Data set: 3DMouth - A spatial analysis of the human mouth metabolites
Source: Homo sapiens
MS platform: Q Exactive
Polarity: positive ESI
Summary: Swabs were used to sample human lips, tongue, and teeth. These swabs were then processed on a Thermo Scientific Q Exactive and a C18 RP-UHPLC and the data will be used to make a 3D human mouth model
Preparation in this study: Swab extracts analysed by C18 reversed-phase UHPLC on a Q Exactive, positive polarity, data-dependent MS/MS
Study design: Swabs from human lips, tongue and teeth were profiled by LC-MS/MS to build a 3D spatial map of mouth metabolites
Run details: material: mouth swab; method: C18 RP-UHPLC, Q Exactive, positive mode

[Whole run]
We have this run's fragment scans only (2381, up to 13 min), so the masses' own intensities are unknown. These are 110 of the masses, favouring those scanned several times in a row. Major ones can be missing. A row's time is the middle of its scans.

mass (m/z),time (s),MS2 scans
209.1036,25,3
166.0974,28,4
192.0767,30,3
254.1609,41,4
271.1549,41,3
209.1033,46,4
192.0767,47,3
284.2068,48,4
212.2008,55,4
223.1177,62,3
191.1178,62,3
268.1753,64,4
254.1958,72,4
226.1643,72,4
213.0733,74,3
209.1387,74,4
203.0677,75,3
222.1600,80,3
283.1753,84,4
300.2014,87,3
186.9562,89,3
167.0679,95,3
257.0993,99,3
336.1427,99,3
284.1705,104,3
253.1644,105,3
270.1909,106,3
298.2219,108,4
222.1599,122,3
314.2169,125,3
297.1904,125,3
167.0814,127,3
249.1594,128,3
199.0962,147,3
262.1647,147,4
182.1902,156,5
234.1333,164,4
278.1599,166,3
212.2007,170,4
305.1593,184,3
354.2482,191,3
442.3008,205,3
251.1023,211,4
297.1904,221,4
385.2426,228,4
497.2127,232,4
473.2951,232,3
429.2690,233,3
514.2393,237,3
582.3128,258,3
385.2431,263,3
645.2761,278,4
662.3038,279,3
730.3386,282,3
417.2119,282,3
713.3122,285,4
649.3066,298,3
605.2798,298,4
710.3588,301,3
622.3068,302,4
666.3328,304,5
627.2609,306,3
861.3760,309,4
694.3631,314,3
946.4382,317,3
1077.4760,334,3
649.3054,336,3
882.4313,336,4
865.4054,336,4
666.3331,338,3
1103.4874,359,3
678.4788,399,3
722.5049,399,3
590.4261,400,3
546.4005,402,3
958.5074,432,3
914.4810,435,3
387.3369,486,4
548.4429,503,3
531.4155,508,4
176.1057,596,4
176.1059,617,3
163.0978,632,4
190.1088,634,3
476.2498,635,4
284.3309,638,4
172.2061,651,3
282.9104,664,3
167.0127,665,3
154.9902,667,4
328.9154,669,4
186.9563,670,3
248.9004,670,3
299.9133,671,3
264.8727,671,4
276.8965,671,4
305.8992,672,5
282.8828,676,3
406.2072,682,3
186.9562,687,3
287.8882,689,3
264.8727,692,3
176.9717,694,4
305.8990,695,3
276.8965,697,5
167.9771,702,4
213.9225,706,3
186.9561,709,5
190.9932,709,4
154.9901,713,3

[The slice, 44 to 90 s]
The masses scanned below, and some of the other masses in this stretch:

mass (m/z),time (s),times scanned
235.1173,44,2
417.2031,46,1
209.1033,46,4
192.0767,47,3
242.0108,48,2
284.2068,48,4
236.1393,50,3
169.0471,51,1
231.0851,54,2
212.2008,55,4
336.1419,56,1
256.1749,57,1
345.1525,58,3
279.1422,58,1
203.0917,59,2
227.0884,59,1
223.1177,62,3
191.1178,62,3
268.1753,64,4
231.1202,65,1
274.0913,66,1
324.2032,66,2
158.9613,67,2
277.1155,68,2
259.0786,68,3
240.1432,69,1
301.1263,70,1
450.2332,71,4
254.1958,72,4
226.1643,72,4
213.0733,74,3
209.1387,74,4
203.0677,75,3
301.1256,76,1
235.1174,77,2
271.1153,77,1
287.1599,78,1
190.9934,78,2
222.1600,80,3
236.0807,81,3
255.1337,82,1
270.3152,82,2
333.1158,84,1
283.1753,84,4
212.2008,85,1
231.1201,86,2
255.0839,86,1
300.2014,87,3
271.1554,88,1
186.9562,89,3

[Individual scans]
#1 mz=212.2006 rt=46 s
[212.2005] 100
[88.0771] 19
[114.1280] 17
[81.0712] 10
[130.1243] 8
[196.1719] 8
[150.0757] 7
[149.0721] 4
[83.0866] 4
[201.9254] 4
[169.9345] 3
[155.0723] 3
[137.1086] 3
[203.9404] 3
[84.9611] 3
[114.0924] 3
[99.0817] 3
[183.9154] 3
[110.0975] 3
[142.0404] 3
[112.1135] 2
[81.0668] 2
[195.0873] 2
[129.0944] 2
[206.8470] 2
Ion C13H26NO+, likely [M+H]+ of C13H25NO; structure open.
Peak formulas, by exact mass:
m/z 81.0712 C6H9+
m/z 83.0866 C6H11+
m/z 88.0771 C4H10NO+
m/z 99.0817 C6H11O+
m/z 110.0975 C7H12N+
m/z 112.1135 C7H14N+
m/z 114.0924 C6H12NO+ (C7H14 lost)
m/z 114.1280 C7H16N+ (C6H10O lost)
m/z 130.1243 C7H16NO+ (C6H10 lost)
m/z 196.1719 C12H22NO+ (CH4 lost)
m/z 212.2005 precursor

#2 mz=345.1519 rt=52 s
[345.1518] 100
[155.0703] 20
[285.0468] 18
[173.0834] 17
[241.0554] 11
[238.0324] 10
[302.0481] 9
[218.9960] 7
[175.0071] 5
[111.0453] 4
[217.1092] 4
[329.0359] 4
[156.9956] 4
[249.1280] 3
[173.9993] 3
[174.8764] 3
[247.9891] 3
Ion formula probably C14H26NaO8+. Another ion of the same compound would help confirm this.

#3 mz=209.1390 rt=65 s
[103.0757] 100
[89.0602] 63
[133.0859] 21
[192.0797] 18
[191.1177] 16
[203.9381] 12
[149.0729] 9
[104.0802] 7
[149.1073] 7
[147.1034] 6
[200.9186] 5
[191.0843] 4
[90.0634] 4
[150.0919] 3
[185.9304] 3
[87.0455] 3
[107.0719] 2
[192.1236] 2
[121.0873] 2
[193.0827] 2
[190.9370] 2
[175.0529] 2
Likely COCCOCCOCCOCCO (C9H20O5, [M+H]+). Likely class: Organooxygen compounds.
Peak formulas, by exact mass:
m/z 89.0602 C4H9O2+
m/z 103.0757 C5H11O2+ (piece *CCOCCOC)
m/z 147.1034 C7H15O3+ (piece *CCOCCOCCOC)
Candidates for C9H20O5 [M+H]+, with the chance of each:
COCCOCCOCCOCCO: 74%
other: 26%

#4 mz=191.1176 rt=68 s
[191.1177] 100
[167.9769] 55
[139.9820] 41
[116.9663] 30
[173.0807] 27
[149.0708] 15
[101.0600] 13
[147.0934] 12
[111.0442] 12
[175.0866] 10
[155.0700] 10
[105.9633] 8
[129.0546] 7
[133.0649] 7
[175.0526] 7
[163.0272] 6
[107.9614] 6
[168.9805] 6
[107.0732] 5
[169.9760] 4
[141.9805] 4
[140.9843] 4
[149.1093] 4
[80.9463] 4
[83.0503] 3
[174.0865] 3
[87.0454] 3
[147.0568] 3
Ion formula probably C11H15N2O+. This scan alone may not settle the call. Some main peaks are unassigned, so the spectrum may be mixed.

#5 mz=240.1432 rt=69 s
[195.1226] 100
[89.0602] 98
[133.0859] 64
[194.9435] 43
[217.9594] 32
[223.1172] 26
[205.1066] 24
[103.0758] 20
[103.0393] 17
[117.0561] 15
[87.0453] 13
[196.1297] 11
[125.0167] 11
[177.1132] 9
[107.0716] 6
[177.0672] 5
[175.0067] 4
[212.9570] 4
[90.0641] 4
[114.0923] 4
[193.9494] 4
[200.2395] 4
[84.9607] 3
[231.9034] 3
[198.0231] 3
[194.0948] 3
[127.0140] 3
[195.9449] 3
[M+NH4]+ of C9H18O6; best candidate, uncertain: 2-[2-[2-(2-hydroxyethoxy)ethoxy]ethoxy]ethyl formate, O=COCCOCCOCCOCCO.
Peak formulas, by exact mass:
m/z 87.0453 C4H7O2+
m/z 89.0602 C4H9O2+
m/z 103.0393 C4H7O3+
m/z 103.0758 C5H11O2+
m/z 107.0716 C4H11O3+
m/z 117.0561 C5H9O3+
m/z 177.1132 C8H17O4+ (CH5NO2 lost)
m/z 195.1226 C8H19O5+ (CH3NO lost)
m/z 205.1066 C9H17O5+ (H2O + NH3 lost)
m/z 223.1172 C9H19O6+ (NH3 lost)
Candidates for C9H18O6 [M+NH4]+, with the chance of each:
2-[2-[2-(2-hydroxyethoxy)ethoxy]ethoxy]ethyl formate, O=COCCOCCOCCOCCO: 52%
other: 48%

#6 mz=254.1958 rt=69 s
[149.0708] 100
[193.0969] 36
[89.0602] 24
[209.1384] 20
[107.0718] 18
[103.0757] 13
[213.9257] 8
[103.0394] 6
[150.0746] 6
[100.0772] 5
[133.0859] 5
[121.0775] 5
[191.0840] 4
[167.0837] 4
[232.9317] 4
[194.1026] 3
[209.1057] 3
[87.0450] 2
Ion formula probably C11H28NO5+. This scan alone may not settle the call. Some main peaks are unassigned, so the spectrum may be mixed.

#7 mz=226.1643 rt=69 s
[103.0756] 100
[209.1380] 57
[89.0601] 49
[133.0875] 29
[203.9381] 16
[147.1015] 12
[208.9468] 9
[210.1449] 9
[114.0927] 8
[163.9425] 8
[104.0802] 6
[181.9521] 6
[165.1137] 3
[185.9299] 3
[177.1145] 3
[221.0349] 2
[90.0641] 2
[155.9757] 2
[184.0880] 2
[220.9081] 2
Comes out with scan 3, and together they fit one molecule, C9H20O5, as [M+H]+ there and [M+NH4]+ here. Likely COCCOCCOCCOCCO (C9H20O5, [M+NH4]+). Likely class: Organooxygen compounds.
Peak formulas, by exact mass:
m/z 89.0601 C4H9O2+
m/z 103.0756 C5H11O2+ (piece *CCOCCOC)
m/z 147.1015 C7H15O3+ (piece *CCOCCOCCOC)
m/z 209.1380 C9H21O5+ (NH3 lost)
Candidates for C9H20O5 [M+NH4]+, with the chance of each:
COCCOCCOCCOCCO: 81%
other: 19%

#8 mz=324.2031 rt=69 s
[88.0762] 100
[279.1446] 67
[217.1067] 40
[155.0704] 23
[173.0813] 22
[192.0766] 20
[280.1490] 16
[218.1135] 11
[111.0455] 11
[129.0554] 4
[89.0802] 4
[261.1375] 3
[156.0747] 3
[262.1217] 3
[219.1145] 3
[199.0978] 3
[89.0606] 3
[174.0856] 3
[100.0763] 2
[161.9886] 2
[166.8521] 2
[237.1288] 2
Mass differences fit C2H7N to 279.1446. Fragments with one fitting formula: 88.0762 C4H10NO+. Formula candidates: C14H30NO7+ 0.19. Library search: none.

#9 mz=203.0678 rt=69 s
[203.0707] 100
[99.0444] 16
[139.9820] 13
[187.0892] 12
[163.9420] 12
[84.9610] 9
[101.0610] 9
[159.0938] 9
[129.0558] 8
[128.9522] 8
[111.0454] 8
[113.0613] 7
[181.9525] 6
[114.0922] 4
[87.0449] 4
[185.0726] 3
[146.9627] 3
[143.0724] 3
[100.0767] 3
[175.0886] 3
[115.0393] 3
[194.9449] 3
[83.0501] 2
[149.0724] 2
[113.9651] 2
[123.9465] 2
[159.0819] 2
Ion formula probably C12H11O3+. This scan alone may not settle the call.

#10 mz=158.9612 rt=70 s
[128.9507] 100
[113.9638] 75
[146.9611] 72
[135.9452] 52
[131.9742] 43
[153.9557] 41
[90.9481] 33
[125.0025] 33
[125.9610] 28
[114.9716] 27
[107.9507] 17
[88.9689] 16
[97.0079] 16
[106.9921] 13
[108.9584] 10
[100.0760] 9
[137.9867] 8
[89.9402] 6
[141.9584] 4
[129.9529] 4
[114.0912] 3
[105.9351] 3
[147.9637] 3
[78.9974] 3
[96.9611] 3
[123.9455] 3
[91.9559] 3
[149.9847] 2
Likely inorganic or metal-containing ion.

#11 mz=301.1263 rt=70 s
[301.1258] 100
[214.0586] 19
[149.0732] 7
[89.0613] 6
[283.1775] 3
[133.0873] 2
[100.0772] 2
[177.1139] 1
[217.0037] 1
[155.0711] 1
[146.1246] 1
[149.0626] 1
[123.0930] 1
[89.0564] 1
Ion C13H18N4NaO3+, likely [M+Na]+ of C13H18N4O3; structure open. Another ion of the same compound would help confirm this.
Peak formulas, by exact mass:
m/z 100.0772 C5H10NO+
m/z 123.0930 C7H11N2+
m/z 149.0732 C8H9N2O+
m/z 214.0586 C9H9N3NaO2+ (C4H9NO lost)
m/z 301.1258 precursor

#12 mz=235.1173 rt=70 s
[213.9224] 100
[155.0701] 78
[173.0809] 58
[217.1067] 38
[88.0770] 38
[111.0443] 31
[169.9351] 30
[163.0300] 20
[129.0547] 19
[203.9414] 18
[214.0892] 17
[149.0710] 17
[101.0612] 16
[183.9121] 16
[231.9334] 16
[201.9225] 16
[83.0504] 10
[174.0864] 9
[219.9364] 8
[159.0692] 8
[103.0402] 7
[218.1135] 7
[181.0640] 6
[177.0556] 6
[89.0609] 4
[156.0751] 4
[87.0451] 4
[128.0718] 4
Ion C10H19O6+, likely [M+H]+ of C10H18O6; structure open. Some main peaks are unassigned, so the spectrum may be mixed.

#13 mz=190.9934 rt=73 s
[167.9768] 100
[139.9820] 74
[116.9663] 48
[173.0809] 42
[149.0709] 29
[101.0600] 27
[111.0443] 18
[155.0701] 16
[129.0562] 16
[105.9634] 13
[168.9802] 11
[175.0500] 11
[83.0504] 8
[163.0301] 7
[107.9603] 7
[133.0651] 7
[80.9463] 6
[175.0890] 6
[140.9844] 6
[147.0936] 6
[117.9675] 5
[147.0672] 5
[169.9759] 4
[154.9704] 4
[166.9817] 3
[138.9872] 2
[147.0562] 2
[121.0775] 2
Likely inorganic or metal-containing ion. This scan alone may not settle the call.

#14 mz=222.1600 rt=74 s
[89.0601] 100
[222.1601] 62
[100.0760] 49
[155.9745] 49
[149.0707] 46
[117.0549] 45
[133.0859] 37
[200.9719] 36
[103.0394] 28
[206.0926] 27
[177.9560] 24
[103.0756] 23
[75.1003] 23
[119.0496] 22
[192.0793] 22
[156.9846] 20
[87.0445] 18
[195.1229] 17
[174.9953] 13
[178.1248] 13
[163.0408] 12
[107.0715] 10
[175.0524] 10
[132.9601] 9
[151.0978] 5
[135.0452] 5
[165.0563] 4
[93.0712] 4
Ion C12H20N3O+, likely [M+H]+ of C12H19N3O; structure open.

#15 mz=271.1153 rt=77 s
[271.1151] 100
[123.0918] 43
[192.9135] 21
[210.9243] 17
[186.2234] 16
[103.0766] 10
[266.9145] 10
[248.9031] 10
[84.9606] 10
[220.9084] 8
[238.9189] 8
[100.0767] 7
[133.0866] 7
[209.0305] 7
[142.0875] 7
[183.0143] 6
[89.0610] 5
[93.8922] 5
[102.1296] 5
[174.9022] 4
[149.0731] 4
The ion is C11H20NaO6+. Another ion of the same compound would help confirm this.

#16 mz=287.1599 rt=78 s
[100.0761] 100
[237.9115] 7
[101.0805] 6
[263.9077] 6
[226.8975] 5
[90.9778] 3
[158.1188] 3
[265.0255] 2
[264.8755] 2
Formula candidates: C13H23N2O5+ 0.10. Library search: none.

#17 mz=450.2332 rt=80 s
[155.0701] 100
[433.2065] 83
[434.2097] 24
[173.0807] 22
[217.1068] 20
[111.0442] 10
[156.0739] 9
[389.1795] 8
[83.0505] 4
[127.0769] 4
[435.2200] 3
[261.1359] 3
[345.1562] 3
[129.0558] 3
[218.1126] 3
Likely 1,4,7,14,17,20-hexaoxacyclohexacosane-8,13,21,26-tetrone, O=C1CCCCC(=O)OCCOCCOC(=O)CCCCC(=O)OCCOCCO1 (C20H32O10, [M+NH4]+). Likely class: Carboxylic acids and derivatives.
Peak formulas, by exact mass:
m/z 111.0442 C6H7O2+
m/z 173.0807 C8H13O4+
m/z 217.1068 C10H17O5+
m/z 389.1795 C18H29O9+ (C2H7NO lost)
m/z 433.2065 C20H33O10+ (NH3 lost)
Candidates for C20H32O10 [M+NH4]+, with the chance of each:
1,4,7,14,17,20-hexaoxacyclohexacosane-8,13,21,26-tetrone, O=C1CCCCC(=O)OCCOCCOC(=O)CCCCC(=O)OCCOCCO1: 74%
other: 26%

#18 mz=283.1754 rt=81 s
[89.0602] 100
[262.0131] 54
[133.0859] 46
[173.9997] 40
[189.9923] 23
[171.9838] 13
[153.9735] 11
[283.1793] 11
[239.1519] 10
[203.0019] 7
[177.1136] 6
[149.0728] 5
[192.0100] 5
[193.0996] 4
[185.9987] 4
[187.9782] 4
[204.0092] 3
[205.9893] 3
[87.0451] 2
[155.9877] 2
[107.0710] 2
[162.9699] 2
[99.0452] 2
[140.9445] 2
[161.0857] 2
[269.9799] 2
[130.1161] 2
[M+H]+ of C12H26O7; best candidate, uncertain: Hexaethylene glycol, OCCOCCOCCOCCOCCOCCO. Likely class: Organooxygen compounds.
Peak formulas, by exact mass:
m/z 89.0602 C4H9O2+
m/z 177.1136 C8H17O4+
m/z 239.1519 C10H23O6+ (C2H4O lost)
m/z 283.1793 precursor
Candidates for C12H26O7 [M+H]+, with the chance of each:
Hexaethylene glycol, OCCOCCOCCOCCOCCOCCO: 69%
other: 31%

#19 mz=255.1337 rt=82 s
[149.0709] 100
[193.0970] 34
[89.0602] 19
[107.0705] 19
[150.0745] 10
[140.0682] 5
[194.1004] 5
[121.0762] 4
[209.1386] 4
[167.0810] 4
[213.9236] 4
Tentatively Cc1ccc(NC(=O)OCCOCCO)cc1N or a related isomer (C12H18N2O4, [M+H]+). Likely class: Benzene and substituted derivatives.
Peak formulas, by exact mass:
m/z 89.0602 C4H9O2+
m/z 107.0705 C4H11O3+
m/z 121.0762 C7H9N2+
m/z 149.0709 C8H9N2O+
m/z 193.0970 C10H13N2O2+ (C2H6O2 lost)
Candidates for C12H18N2O4 [M+H]+, with the chance of each:
Cc1ccc(NC(=O)OCCOCCO)cc1N: 39%
Cc1ccc(N)cc1NC(=O)OCCOCCO: 21%
Cc1c(N)cccc1NC(=O)OCCOCCO: 15%
other: 25%

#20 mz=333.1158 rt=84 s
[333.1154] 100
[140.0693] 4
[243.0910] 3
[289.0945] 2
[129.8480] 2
Ion formula probably C12H22NaO9+. This scan alone may not settle the call.

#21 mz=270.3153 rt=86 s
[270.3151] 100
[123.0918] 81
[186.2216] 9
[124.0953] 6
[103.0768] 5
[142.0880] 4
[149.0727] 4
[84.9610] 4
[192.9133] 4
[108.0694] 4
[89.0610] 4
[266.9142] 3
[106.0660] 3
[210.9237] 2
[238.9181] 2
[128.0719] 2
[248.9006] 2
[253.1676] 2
Ion formula probably C18H40N+. This scan alone may not settle the call.

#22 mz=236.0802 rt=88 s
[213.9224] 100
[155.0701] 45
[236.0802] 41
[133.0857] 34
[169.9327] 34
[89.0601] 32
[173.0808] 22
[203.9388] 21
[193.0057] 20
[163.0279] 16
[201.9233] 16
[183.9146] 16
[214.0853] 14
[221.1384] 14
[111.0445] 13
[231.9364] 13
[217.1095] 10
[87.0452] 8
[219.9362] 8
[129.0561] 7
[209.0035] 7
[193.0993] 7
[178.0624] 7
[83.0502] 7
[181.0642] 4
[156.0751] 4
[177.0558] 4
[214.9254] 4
Fragments with one fitting formula: 89.0601 C4H9O2+, 87.0452 C4H7O2+. No confident formula. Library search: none.

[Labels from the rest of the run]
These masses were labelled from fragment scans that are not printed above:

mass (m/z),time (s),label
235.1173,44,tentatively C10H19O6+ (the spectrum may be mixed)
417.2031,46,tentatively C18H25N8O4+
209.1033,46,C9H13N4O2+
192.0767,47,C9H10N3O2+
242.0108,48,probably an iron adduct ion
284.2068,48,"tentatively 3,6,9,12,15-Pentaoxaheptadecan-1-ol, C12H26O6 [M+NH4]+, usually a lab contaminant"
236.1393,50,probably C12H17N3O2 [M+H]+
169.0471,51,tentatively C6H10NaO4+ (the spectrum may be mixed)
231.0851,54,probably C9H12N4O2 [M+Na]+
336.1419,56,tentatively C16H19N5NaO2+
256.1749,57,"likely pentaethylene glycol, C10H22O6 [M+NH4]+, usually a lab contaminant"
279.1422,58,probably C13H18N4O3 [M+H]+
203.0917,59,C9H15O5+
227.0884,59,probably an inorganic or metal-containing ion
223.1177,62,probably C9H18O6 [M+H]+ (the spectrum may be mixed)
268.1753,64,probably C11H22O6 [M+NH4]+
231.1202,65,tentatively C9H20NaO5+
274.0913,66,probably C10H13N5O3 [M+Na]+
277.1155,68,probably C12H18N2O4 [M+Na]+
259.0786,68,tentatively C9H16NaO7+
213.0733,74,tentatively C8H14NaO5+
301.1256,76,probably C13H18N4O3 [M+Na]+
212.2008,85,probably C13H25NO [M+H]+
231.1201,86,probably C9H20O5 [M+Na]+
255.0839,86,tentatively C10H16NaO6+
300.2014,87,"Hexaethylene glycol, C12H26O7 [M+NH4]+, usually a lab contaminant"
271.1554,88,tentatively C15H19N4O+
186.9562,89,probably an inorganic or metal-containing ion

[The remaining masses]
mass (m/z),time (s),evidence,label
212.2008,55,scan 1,probably C13H25NO [M+H]+
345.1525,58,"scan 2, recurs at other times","tentatively C14H26NaO8+ (perhaps background, or a peak's tail)"
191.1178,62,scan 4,tentatively C11H15N2O+ (the spectrum may be mixed)
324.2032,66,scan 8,not assigned
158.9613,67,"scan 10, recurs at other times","probably an inorganic or metal-containing ion (perhaps background, or a peak's tail)"
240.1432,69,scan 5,"tentatively 2-[2-[2-(2-hydroxyethoxy)ethoxy]ethoxy]ethyl formate, C9H18O6 [M+NH4]+, usually a lab contaminant"
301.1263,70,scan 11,probably C13H18N4O3 [M+Na]+
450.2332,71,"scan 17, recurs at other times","likely 1,4,7,14,17,20-hexaoxacyclohexacosane-8,13,21,26-tetrone, C20H32O10 [M+NH4]+, usually a lab contaminant (perhaps background, or a peak's tail)"
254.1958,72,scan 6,tentatively C11H28NO5+ (the spectrum may be mixed)
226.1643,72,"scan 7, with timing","probably [M+NH4]+ of the molecule that gives 209.1387 (likely COCCOCCOCCOCCO), usually a lab contaminant"
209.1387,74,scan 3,"likely COCCOCCOCCOCCO, C9H20O5 [M+H]+, usually a lab contaminant"
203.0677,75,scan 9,tentatively C12H11O3+
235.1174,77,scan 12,probably C10H18O6 [M+H]+ (the spectrum may be mixed)
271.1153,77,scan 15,probably C11H20NaO6+
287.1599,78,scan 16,not assigned
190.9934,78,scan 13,probably an inorganic or metal-containing ion
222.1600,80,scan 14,probably C12H19N3O [M+H]+
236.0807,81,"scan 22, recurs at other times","not assigned (perhaps background, or a peak's tail)"
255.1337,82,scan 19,"tentatively Cc1ccc(NC(=O)OCCOCCO)cc1N or an isomer, C12H18N2O4 [M+H]+"
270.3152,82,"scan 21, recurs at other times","tentatively C18H40N+ (perhaps background, or a peak's tail)"
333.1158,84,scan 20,tentatively C12H22NaO9+
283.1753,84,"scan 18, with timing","probably [M+H]+ of the molecule that gives 300.2014 (Hexaethylene glycol), usually a lab contaminant"

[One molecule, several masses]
- At 74 s, 2 masses probably come from one molecule, likely COCCOCCOCCOCCO (C9H20O5), usually a lab contaminant: 209.1387 [M+H]+ and 226.1643 [M+NH4]+.
- At 87 s, 2 masses probably come from one molecule, Hexaethylene glycol (C12H26O7), usually a lab contaminant: 300.2014 [M+NH4]+ and 283.1753 [M+H]+.